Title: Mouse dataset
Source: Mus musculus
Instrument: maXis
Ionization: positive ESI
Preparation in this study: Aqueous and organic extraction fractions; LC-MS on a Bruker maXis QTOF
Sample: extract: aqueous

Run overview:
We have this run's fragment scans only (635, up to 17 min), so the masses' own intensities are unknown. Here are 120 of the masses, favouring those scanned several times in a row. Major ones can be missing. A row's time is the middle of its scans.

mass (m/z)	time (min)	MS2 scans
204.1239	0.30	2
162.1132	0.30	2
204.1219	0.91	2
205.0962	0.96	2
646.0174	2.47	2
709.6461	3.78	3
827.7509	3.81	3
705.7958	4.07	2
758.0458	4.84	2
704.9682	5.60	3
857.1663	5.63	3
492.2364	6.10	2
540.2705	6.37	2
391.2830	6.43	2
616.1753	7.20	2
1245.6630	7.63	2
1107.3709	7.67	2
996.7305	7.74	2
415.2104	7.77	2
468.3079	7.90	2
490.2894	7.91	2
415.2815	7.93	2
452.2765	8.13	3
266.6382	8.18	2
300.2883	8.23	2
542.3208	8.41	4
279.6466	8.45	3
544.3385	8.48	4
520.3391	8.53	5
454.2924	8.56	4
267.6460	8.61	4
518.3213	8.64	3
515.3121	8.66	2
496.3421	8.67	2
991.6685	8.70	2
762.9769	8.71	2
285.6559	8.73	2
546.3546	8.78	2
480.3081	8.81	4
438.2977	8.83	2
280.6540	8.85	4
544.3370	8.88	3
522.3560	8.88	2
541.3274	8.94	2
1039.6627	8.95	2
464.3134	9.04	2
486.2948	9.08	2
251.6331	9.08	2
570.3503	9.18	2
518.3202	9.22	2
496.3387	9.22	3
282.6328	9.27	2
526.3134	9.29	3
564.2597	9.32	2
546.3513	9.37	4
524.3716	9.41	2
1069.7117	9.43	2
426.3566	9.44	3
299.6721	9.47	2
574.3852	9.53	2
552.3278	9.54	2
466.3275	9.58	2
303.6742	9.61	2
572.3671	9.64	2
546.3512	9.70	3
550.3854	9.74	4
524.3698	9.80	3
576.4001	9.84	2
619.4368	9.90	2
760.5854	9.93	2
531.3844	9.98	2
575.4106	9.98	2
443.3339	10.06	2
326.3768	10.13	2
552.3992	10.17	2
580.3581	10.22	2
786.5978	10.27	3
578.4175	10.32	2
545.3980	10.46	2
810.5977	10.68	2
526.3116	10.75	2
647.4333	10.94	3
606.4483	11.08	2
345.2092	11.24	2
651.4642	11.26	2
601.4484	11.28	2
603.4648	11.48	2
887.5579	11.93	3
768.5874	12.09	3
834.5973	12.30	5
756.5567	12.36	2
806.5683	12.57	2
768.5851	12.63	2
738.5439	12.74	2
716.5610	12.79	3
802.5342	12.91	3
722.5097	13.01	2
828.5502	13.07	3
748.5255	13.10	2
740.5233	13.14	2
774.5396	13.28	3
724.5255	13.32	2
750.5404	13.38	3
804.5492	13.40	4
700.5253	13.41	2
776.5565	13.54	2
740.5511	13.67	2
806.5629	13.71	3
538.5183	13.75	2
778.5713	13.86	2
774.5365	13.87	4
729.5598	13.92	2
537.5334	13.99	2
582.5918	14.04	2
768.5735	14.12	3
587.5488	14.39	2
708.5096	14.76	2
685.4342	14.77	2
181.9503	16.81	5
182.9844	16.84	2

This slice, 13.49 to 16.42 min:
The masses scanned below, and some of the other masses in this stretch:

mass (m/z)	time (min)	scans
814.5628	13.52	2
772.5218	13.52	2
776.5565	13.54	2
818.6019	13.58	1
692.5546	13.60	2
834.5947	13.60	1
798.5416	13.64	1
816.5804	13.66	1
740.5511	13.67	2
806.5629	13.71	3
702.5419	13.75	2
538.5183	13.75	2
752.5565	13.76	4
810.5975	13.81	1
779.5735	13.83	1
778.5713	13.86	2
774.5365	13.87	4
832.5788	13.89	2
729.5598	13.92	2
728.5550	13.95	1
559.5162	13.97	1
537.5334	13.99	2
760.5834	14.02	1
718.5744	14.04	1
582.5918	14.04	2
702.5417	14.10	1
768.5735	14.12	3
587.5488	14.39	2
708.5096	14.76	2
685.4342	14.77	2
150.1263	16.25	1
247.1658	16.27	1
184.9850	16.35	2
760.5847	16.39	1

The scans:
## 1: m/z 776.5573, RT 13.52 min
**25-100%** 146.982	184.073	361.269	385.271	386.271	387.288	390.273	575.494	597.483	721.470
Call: Tentative composition C45H79NO7P+. (p = 0.76). Class: Glycerophospholipids.
Fragment ions:
  386.271 C24H36NO3+
  387.288 C25H39O3+
  390.273 C20H41NO4P+

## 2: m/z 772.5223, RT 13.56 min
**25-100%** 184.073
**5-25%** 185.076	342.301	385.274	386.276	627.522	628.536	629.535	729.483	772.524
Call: The ion is C43H76NNaO7P+. Another ion of the same compound would help confirm this. (p = 0.91).
Fragment ions:
  342.301 C20H40NO3+
  385.274 C25H37O3+
  729.483 C41H71NaO7P+
  772.524 C43H76NNaO7P+ precursor

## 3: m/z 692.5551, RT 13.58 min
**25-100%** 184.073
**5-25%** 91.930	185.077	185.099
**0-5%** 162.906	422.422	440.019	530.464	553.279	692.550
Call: [M+H]+ of PC O-30:0, C38H78NO7P (rule-based lipid annotation). Only the total of carbons and double bonds is known.

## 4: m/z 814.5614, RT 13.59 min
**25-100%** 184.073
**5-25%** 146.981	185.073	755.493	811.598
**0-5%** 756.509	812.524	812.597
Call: Probably PC 36:4;O2, C44H80NO10P, as [M+H]+. (p = 0.76)

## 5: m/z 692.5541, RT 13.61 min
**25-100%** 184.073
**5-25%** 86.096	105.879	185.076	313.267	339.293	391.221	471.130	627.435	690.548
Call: Lipid: PC O-30:0 (C38H78NO7P, [M+H]+). Only the total of carbons and double bonds is known.
Fragment ions:
  86.096 C5H12N+

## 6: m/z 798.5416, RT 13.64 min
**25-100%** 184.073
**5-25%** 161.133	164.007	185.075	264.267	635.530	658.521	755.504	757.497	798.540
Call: Tentative composition C47H77NO7P+.
Fragment ions:
  161.133 C12H17+
  264.267 C18H34N+
  658.521 C44H68NO3+
  755.504 C45H72O7P+

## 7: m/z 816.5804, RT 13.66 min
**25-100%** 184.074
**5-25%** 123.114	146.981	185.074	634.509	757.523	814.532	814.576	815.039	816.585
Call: Tentative composition C46H84NNaO7P+. Another ion of the same compound would help confirm this. (p = 0.74).
Fragment ions:
  146.981 C2H5NaO4P+
  816.585 C46H84NNaO7P+ precursor

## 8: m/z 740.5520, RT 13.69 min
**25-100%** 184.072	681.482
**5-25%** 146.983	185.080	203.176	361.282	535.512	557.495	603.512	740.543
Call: Tentatively the lipid PC O-34:4 (C42H78NO7P, [M+H]+). This scan alone may not settle the call. (p = 0.66).
Fragment ions:
  146.983 C4H4O4P+
  185.080 C9H13O4+
  603.512 C35H72O5P+
  681.482 C39H70O7P+

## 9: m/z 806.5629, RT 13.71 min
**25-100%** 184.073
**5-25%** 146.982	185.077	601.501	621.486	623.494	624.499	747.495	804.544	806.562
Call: C46H81NO8P+; most likely C46H80NO8P as [M+H]+. No structure assigned. (p = 0.90). Class: Glycerophospholipids.
Fragment ions:
  747.495 C43H72O8P+
  806.562 C46H81NO8P+ precursor

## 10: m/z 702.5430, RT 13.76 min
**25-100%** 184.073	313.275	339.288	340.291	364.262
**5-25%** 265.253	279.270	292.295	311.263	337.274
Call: The ion is C39H77NO7P+. (p = 0.97).
Fragment ions:
  265.253 C18H33O+
  279.270 C19H35O+
  313.275 C19H37O3+
  337.274 C21H37O3+
  339.288 C21H39O3+

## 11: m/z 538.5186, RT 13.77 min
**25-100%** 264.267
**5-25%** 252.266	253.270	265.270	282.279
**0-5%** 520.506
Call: ceramide; Cer 18:1;O2/16:0; C34H67NO3; [M+H]+. Double-bond positions are not determined.
Fragment ions:
  264.267 C18H34N+
  282.279 C18H36NO+
  520.506 C34H66NO2+

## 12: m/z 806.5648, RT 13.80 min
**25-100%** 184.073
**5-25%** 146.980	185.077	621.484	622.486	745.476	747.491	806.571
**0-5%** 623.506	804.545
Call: C46H81NO8P+; most likely C46H80NO8P as [M+H]+. No structure assigned. (p = 0.84).
Fragment ions:
  747.491 C43H72O8P+
  806.571 C46H81NO8P+ precursor

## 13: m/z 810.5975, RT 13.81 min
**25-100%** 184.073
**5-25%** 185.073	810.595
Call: C46H85NO8P+; most likely C46H84NO8P as [M+H]+. No structure assigned. (p = 0.96)

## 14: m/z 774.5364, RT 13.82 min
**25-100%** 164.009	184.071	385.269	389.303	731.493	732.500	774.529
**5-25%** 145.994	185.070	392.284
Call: Tentative composition C45H77NO7P+. This scan alone may not settle the call. (p = 0.66).
Fragment ions:
  385.269 C18H42O6P+
  389.303 C25H41O3+
  732.500 C42H71NO7P+

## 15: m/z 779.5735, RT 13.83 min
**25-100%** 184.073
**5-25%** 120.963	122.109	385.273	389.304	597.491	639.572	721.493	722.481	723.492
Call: Tentative composition C45H81NO7P+.

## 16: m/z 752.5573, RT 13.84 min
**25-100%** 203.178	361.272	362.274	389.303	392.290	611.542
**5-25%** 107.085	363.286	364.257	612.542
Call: The ion is C43H79NO7P+. (p = 0.99).
Fragment ions:
  107.085 C8H11+
  203.178 C15H23+
  361.272 C23H37O3+
  363.286 C23H39O3+
  389.303 C25H41O3+
  392.290 C20H43NO4P+
  611.542 C41H71O3+

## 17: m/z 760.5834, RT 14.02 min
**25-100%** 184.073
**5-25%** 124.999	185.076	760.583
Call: Level 3: PC 34:1 | C42H82NO8P | [M+H]+.
Fragment ions:
  124.999 C2H6O4P+
  760.583 C42H83NO8P+ precursor

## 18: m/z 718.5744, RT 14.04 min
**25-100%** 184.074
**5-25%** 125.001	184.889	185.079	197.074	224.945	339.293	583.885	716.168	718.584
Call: [M+H]+ of PC O-32:1, C40H80NO7P (rule-based lipid annotation).
Fragment ions:
  125.001 C2H6O4P+

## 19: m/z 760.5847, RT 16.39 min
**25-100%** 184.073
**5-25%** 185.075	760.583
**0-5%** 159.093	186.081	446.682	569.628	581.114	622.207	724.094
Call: Lipid: PC 34:1 (C42H82NO8P, [M+H]+).

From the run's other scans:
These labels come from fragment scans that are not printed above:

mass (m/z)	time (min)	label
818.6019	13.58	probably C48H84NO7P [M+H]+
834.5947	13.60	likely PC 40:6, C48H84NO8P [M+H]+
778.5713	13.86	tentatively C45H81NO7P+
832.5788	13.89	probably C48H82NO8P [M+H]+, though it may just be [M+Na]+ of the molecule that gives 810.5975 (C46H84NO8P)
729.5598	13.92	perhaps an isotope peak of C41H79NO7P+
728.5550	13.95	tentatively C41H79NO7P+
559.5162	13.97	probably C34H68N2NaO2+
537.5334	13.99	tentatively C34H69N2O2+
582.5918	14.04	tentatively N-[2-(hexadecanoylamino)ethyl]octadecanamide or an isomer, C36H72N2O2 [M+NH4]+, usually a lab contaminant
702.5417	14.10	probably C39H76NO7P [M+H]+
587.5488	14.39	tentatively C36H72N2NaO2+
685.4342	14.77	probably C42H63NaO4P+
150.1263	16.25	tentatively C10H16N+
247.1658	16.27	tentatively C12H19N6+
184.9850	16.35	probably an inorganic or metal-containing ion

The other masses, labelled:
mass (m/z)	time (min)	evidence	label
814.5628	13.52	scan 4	likely PC 36:4;O2, C44H80NO10P [M+H]+
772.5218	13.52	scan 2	probably C43H76NNaO7P+
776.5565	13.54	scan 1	tentatively C45H79NO7P+
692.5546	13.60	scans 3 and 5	PC O-30:0, C38H78NO7P [M+H]+
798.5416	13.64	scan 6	tentatively C47H77NO7P+
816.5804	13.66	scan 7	tentatively C46H84NNaO7P+
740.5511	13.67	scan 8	tentatively PC O-34:4, C42H78NO7P [M+H]+
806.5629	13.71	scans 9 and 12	probably C46H80NO8P [M+H]+
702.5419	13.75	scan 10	C39H77NO7P+
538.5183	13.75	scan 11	Cer 18:1;O2/16:0, C34H67NO3 [M+H]+
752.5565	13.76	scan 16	C43H79NO7P+
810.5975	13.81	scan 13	probably C46H84NO8P [M+H]+
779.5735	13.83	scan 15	perhaps an isotope peak of C45H81NO7P+
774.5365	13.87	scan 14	tentatively C45H77NO7P+
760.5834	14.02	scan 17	PC 34:1, C42H82NO8P [M+H]+
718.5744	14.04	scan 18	PC O-32:1, C40H80NO7P [M+H]+
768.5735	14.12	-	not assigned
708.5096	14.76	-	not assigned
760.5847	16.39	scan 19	PC 34:1, C42H82NO8P [M+H]+